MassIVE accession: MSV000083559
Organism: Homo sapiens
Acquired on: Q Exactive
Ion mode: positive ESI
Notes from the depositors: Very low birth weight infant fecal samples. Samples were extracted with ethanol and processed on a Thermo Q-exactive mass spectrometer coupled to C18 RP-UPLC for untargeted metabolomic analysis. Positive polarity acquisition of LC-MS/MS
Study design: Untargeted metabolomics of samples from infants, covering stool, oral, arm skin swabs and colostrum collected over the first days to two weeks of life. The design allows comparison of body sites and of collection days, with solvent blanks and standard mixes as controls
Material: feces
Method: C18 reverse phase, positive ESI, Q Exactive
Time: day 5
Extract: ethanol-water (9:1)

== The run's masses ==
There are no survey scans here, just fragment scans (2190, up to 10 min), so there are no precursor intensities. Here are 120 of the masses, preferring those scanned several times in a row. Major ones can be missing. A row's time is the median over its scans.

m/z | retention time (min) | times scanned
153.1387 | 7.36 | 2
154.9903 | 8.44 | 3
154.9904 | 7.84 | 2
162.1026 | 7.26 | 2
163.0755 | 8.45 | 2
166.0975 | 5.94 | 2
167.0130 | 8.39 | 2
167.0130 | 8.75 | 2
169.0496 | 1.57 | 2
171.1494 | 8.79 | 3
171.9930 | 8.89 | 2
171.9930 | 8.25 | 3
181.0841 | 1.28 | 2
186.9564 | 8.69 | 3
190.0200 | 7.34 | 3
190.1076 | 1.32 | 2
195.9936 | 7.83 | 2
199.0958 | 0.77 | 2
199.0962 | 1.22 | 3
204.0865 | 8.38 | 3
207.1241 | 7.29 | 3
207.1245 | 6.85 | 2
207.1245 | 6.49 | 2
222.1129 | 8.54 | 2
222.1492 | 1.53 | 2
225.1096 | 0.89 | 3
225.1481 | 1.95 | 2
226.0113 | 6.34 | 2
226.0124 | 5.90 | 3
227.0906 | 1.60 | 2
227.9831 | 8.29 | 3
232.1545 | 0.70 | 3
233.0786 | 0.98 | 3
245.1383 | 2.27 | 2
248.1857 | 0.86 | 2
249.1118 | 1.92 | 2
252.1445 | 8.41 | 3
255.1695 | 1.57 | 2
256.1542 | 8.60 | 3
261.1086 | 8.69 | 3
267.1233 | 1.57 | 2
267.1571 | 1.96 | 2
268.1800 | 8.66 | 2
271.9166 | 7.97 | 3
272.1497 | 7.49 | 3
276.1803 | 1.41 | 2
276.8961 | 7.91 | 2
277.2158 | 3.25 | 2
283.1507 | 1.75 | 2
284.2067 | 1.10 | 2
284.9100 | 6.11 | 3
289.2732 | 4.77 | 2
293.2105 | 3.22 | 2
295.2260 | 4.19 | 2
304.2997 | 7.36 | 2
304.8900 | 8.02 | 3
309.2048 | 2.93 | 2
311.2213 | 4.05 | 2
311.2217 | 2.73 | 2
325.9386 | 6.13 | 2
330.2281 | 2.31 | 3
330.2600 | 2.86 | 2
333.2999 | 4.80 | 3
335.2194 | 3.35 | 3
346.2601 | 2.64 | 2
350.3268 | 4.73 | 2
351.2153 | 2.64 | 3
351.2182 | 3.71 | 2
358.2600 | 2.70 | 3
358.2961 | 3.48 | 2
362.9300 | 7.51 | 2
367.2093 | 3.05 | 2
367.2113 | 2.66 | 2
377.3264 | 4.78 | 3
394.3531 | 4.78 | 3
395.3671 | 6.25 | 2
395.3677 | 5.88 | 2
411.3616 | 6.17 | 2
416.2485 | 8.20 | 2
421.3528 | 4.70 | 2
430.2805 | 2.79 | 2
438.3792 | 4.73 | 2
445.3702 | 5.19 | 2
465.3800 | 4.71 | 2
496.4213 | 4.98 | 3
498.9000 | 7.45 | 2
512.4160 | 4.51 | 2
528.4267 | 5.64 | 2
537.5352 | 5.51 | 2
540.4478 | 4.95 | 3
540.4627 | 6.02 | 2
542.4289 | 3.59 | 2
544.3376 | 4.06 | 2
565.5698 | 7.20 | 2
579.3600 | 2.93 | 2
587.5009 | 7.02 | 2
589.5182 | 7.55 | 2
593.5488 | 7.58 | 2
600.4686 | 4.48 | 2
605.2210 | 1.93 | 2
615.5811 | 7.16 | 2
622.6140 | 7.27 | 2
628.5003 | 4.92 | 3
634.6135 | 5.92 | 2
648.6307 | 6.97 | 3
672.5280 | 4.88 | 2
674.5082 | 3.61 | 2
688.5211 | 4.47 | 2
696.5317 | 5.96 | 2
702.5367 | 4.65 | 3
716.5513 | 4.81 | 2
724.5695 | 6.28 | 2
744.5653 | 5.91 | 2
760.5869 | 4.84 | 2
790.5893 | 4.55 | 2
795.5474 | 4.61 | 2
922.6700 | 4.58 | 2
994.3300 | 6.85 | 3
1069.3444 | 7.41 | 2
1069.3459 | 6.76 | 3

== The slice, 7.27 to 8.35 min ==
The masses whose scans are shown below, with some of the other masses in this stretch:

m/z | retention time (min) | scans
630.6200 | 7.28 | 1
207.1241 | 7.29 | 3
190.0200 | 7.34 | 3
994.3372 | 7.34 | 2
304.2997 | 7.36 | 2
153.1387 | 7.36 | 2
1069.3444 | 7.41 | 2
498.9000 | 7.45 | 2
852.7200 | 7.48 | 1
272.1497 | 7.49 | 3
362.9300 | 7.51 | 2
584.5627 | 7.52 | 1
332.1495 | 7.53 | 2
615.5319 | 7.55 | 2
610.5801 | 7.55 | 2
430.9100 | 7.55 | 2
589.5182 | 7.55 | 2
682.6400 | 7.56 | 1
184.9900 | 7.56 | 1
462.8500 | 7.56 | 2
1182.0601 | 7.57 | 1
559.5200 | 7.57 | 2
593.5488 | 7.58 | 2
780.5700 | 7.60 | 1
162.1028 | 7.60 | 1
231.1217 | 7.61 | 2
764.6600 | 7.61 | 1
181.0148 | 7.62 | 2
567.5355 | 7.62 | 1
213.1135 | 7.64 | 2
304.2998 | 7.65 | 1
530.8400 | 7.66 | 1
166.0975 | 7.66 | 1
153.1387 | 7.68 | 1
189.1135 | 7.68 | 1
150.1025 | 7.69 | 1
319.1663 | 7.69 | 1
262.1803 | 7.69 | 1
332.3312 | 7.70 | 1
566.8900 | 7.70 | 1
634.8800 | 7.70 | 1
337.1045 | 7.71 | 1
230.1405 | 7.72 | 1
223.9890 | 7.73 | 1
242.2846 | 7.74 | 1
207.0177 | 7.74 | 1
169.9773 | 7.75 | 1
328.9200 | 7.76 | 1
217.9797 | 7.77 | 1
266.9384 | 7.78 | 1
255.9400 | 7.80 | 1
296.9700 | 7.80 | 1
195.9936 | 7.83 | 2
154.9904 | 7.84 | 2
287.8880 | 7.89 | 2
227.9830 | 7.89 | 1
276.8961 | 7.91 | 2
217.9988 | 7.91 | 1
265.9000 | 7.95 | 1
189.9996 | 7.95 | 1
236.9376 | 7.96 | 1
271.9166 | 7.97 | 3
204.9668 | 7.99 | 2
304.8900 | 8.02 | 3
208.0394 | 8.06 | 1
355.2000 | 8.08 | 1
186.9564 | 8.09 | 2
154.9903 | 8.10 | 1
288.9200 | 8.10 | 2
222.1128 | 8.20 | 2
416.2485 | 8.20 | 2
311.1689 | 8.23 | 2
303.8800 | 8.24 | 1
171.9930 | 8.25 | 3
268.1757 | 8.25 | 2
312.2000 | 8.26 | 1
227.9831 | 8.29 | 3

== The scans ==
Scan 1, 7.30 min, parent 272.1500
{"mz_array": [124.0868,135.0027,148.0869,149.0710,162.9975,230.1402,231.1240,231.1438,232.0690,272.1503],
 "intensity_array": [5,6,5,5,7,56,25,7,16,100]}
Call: Ranked ion formulas (unconfirmed): C14H18N5O+ 0.22; C13H22NO5+ 0.14. Neutral losses: C2H2O to 230.1402. By mass alone: 124.0868 C6H10N3+.

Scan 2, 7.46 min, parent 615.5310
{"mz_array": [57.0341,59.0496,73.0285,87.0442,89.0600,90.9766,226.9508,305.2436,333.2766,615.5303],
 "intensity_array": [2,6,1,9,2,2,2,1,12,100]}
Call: C38H72NaO4+; most likely C38H72O4 as [M+Na]+. No structure assigned.
Structure candidates for C38H72O4 [M+Na]+, most likely first:
14-[(Z)-octadec-9-enoyl]oxyicosanoic acid, CCCCCCCCC=CCCCCCCCC(=O)OC(CCCCCC)CCCCCCCCCCCCC(=O)O: 7%
9-[(Z)-octadec-9-enoyl]oxyicosanoic acid, CCCCCCCCC=CCCCCCCCC(=O)OC(CCCCCCCCCCC)CCCCCCCC(=O)O: 6%
12-[(Z)-octadec-9-enoyl]oxyicosanoic acid, CCCCCCCCC=CCCCCCCCC(=O)OC(CCCCCCCC)CCCCCCCCCCC(=O)O: 5%
7-[(Z)-octadec-9-enoyl]oxyicosanoic acid, CCCCCCCCC=CCCCCCCCC(=O)OC(CCCCCCCCCCCCC)CCCCCC(=O)O: 5%
5-[(Z)-octadec-9-enoyl]oxyicosanoic acid, CCCCCCCCC=CCCCCCCCC(=O)OC(CCCCCCCCCCCCCCC)CCCC(=O)O: 4%
not listed: 73%
Peaks:
615.5303 = C38H72NaO4+ precursor
333.2766 = C20H38NaO2+
305.2436 = C18H34NaO2+
87.0442 = C4H7O2+
73.0285 = C3H5O2+
59.0496 = C3H7O+
57.0341 = C3H5O+

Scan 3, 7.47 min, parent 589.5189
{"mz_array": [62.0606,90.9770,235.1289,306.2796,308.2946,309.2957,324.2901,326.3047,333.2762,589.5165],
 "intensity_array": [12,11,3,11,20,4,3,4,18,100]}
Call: Ion formula probably C36H70NaO4+. Another ion of the same compound would help confirm this.

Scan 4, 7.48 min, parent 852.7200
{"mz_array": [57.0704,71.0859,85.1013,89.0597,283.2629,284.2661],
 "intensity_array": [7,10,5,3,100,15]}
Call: By mass alone: 85.1013 C6H13+, 71.0859 C5H11+, 57.0704 C4H9+.

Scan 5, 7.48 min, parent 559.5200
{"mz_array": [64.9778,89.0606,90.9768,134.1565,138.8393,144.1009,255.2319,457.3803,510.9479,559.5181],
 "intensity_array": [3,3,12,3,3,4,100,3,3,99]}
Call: [M+Na]+ of C34H68N2O2; a weak lead is N-[2-(hexadecanoylamino)ethyl]hexadecanamide, CCCCCCCCCCCCCCCC(=O)NCCNC(=O)CCCCCCCCCCCCCCC or something close to it. Another ion of the same compound would help confirm this.
Peaks:
559.5181 = C34H68N2NaO2+ precursor
255.2319 = C16H31O2+

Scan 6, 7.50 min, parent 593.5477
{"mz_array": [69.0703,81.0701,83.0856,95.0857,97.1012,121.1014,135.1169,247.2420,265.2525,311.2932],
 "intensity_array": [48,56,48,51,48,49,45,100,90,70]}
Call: Comes out with scan 2, and the two masses fit one molecule, C38H72O4, as [M+Na]+ there and [M+H]+ here. The ion is then C38H73O4+.
Peaks:
311.2932 = C20H39O2+
265.2525 = C18H33O+
247.2420 = C18H31+
135.1169 = C10H15+
121.1014 = C9H13+
97.1012 = C7H13+
95.0857 = C7H11+
83.0856 = C6H11+
81.0701 = C6H9+
69.0703 = C5H9+

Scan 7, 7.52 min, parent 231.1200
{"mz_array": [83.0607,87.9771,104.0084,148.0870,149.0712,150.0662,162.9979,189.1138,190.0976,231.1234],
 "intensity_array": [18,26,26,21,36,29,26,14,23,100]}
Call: By mass alone: 83.0607 C4H7N2+.

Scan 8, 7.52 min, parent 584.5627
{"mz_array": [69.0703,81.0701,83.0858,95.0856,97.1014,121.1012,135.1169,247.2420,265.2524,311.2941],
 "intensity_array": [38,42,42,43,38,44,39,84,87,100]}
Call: C36H74NO4+; most likely C36H70O4 as [M+NH4]+. No structure assigned. Likely class: Fatty Acyls.
Peaks:
311.2941 = C20H39O2+
265.2524 = C18H33O+
247.2420 = C18H31+
135.1169 = C10H15+
121.1012 = C9H13+
97.1014 = C7H13+
95.0856 = C7H11+
83.0858 = C6H11+
81.0701 = C6H9+
69.0703 = C5H9+

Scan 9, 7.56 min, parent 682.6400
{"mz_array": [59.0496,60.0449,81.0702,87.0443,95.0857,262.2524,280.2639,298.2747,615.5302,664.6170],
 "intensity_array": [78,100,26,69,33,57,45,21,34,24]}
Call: C42H84NO5+; most likely C42H83NO5 as [M+H]+. No structure assigned.
Peaks:
298.2747 = C18H36NO2+
280.2639 = C18H34NO+
262.2524 = C18H32N+
95.0857 = C7H11+
87.0443 = C4H7O2+
81.0702 = C6H9+
60.0449 = C2H6NO+
59.0496 = C3H7O+

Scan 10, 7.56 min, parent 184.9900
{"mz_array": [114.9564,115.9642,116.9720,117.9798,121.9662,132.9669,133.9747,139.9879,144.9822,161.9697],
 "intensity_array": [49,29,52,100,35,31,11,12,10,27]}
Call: Reads as inorganic or metal-containing ion.

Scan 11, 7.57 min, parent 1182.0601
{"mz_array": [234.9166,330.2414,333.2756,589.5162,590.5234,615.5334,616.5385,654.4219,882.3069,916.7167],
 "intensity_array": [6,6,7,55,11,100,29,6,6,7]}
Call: Ion formula probably C76H141O8+. Another ion of the same compound would help confirm this. Much of the strong signal is not assigned to this ion.

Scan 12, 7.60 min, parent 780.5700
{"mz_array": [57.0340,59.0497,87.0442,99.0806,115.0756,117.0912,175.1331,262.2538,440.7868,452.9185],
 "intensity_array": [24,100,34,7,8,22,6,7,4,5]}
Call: By mass alone: 87.0442 C4H7O2+, 59.0497 C3H7O+, 57.0340 C3H5O+.

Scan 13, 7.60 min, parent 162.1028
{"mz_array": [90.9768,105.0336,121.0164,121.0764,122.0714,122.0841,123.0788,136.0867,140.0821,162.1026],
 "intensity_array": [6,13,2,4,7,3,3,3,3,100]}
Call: C9H12N3+; most likely C9H11N3 as [M+H]+. No structure assigned.

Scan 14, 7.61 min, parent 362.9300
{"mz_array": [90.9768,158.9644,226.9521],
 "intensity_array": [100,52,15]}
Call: Reads as salt cluster ion.

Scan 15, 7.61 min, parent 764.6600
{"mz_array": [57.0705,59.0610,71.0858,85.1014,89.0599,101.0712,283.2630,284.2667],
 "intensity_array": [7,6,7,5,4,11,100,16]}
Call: By mass alone: 101.0712 C4H9N2O+, 71.0858 C5H11+, 59.0610 C2H7N2+, 57.0705 C4H9+.

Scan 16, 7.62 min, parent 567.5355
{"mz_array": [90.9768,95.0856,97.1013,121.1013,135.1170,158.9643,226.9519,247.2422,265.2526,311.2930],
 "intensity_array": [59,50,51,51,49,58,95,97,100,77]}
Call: Composition C36H71O4+; not identified further. Likely class: Fatty Acyls.
Peaks:
311.2930 = C20H39O2+
265.2526 = C18H33O+
247.2422 = C18H31+
135.1170 = C10H15+
121.1013 = C9H13+
97.1013 = C7H13+
95.0856 = C7H11+

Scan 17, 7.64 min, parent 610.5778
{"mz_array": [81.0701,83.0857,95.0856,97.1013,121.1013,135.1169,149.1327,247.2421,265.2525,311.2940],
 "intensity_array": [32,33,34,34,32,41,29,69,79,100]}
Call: Appears at about the same time as scan 2, and together they fit one molecule, C38H72O4, as [M+Na]+ there and [M+NH4]+ here. [M+NH4]+ of C38H72O4; a weak lead is 2-[(Z)-octadec-9-enoyl]oxyethyl octadecanoate, CCCCCCCCC=CCCCCCCCC(=O)OCCOC(=O)CCCCCCCCCCCCCCCCC or something close to it. Likely class: Fatty Acyls.
Peaks:
311.2940 = C20H39O2+
265.2525 = C18H33O+
247.2421 = C18H31+
149.1327 = C11H17+
135.1169 = C10H15+
121.1013 = C9H13+
97.1013 = C7H13+
95.0856 = C7H11+
83.0857 = C6H11+
81.0701 = C6H9+

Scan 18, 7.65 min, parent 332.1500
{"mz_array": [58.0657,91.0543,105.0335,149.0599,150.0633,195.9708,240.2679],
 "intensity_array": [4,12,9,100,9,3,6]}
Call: [M+NH4]+ of C18H18O5; probably Diethylene glycol dibenzoate, O=C(OCCOCCOC(=O)c1ccccc1)c1ccccc1 or a near isomer. Likely class: Benzene and substituted derivatives.
Structure candidates for C18H18O5 [M+NH4]+, most likely first:
Diethylene glycol dibenzoate, O=C(OCCOCCOC(=O)c1ccccc1)c1ccccc1: 48%
not listed: 52%
Peaks:
149.0599 = C9H9O2+
105.0335 = C7H5O+
91.0543 = C7H7+

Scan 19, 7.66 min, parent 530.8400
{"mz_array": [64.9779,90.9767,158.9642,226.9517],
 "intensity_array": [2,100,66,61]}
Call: Probably not a sample metabolite as such: salt cluster ion, C5H9O12Cl2Na7K+.

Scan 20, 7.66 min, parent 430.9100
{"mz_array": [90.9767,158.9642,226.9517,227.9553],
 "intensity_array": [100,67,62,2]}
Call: Reads as salt cluster ion.

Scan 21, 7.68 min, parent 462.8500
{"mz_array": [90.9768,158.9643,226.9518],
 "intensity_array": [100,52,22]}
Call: Probably not a sample metabolite as such: salt cluster ion, C4H8O10Cl2Na6K+.

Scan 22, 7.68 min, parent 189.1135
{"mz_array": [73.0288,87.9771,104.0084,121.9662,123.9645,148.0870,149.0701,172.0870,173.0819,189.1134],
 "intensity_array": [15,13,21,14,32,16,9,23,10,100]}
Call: Composition C10H13N4+; not identified further. This scan alone may not settle the call.

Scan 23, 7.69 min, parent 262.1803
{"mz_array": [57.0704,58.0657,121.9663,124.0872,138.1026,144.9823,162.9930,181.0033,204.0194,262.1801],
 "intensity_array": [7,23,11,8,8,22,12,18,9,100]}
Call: Composition C16H24NO2+; not identified further. This scan alone may not settle the call.

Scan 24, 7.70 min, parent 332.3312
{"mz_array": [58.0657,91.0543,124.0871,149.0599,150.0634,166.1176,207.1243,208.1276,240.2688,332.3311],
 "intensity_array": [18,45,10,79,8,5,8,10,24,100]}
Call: Composition C23H42N+; not identified further. This scan alone may not settle the call.

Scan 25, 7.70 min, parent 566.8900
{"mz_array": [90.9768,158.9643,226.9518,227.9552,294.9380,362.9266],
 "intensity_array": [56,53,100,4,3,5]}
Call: Reads as salt cluster ion.

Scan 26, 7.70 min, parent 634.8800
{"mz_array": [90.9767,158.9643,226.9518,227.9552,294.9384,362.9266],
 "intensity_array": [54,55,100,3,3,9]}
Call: Reads as salt cluster ion.

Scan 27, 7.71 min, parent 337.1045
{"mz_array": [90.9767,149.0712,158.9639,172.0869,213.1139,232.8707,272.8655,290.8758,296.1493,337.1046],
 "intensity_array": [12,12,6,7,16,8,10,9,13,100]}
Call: Composition C18H18NaO5+; not identified further. Another ion of the same compound would help confirm this.

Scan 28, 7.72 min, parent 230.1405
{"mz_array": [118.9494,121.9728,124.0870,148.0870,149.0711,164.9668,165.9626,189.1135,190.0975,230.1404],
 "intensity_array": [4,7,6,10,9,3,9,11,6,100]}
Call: Ion formula probably C12H16N5+.

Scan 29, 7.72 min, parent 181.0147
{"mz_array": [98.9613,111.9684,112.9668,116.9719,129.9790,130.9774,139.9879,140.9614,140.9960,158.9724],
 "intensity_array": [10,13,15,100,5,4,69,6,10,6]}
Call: Reads as inorganic or metal-containing ion.

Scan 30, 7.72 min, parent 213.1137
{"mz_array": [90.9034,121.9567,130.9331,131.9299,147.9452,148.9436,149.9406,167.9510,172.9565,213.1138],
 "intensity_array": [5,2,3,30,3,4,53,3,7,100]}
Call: Reads as inorganic or metal-containing ion.

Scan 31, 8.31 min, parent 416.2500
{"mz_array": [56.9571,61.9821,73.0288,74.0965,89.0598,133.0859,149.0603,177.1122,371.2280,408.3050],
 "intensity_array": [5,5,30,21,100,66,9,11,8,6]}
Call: Composition C17H38NO10+; not identified further. Likely class: Carboxylic acids and derivatives.
Peaks:
371.2280 = C16H35O9+ loss of CH3NO
177.1122 = C8H17O4+
149.0603 = C9H9O2+
133.0859 = C6H13O3+
89.0598 = C4H9O2+
73.0288 = C3H5O2+

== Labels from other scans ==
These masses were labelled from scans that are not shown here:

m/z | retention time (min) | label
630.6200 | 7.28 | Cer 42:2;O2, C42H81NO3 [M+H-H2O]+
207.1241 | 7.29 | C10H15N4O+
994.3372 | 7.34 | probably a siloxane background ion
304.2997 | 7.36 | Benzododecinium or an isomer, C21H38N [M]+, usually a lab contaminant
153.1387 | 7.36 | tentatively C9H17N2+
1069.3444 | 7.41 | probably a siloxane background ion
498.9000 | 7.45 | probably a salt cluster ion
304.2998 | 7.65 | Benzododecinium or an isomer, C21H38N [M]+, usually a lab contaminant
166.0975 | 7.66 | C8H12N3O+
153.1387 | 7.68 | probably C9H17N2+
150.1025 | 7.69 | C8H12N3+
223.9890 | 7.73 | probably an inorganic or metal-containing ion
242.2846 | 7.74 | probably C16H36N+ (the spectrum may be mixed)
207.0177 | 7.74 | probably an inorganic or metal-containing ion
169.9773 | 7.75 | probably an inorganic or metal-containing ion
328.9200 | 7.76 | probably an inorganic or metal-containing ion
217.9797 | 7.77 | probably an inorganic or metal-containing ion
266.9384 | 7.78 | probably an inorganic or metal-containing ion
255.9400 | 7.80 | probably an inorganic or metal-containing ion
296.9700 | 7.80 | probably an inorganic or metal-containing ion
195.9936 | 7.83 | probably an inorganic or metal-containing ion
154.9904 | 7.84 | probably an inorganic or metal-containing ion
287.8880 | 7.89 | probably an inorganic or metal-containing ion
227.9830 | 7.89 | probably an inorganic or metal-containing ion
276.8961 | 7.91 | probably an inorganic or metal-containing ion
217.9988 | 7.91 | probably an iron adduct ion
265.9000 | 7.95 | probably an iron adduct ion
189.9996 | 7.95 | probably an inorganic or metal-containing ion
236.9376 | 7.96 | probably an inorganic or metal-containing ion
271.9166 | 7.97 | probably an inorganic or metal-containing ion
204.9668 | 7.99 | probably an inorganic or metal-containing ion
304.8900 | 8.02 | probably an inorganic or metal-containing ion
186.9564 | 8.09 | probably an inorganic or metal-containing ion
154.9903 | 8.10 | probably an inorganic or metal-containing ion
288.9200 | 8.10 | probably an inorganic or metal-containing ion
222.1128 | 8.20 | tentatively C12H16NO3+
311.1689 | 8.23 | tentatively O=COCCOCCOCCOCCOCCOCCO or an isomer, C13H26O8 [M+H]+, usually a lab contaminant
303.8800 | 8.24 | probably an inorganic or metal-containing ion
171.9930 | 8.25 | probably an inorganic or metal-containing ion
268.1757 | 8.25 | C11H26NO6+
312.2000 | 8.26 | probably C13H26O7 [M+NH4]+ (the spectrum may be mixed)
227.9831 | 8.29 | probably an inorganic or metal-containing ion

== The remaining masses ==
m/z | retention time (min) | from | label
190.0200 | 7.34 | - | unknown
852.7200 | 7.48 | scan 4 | unknown
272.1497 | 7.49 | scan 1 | unknown
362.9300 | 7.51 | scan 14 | probably a salt cluster ion
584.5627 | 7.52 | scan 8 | probably C36H70O4 [M+NH4]+
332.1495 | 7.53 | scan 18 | likely Diethylene glycol dibenzoate or an isomer, C18H18O5 [M+NH4]+, usually a lab contaminant
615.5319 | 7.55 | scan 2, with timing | probably [M+Na]+ of the molecule that gives 610.5801 (C38H72O4), usually a lab contaminant
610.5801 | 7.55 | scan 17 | tentatively 2-[(Z)-octadec-9-enoyl]oxyethyl octadecanoate or an isomer, C38H72O4 [M+NH4]+, usually a lab contaminant
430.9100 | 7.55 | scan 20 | probably a salt cluster ion
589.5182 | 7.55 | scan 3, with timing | probably [M+Na]+ of the molecule that gives 584.5627 (C36H70O4)
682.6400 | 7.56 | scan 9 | probably C42H83NO5 [M+H]+
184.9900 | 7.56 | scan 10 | probably an inorganic or metal-containing ion
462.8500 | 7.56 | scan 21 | probably a salt cluster ion
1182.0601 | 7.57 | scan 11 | tentatively C76H141O8+ (the spectrum may be mixed)
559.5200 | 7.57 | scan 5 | tentatively N-[2-(hexadecanoylamino)ethyl]hexadecanamide or an isomer, C34H68N2O2 [M+Na]+, usually a lab contaminant
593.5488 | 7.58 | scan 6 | C38H73O4+
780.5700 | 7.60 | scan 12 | unknown
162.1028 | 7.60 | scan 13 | probably C9H11N3 [M+H]+
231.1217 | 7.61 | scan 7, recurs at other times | unknown (perhaps background, or a peak's tail)
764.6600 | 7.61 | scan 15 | unknown
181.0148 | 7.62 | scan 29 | probably an inorganic or metal-containing ion
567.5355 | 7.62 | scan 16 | C36H71O4+
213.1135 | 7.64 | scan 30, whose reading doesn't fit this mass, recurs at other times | unknown (perhaps background, or a peak's tail)
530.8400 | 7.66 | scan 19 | probably a salt cluster ion
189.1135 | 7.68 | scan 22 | probably C10H13N4+
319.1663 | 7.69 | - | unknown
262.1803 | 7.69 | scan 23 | probably C16H24NO2+
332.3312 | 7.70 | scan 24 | probably C23H42N+
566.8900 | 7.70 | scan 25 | probably a salt cluster ion
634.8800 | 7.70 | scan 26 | probably a salt cluster ion
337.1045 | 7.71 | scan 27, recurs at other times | probably C18H18NaO5+ (perhaps background, or a peak's tail)
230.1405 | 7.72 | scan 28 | tentatively C12H16N5+
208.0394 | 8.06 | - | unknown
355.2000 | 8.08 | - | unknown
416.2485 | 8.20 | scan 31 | C17H38NO10+

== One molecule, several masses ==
- At 7.52 min, 2 masses probably come from one molecule, C36H70O4: 584.5627 [M+NH4]+ and 589.5182 [M+Na]+.
- At 7.55 min, 2 masses probably come from one molecule, tentatively 2-[(Z)-octadec-9-enoyl]oxyethyl octadecanoate or an isomer (C38H72O4), usually a lab contaminant: 610.5801 [M+NH4]+ and 615.5319 [M+Na]+.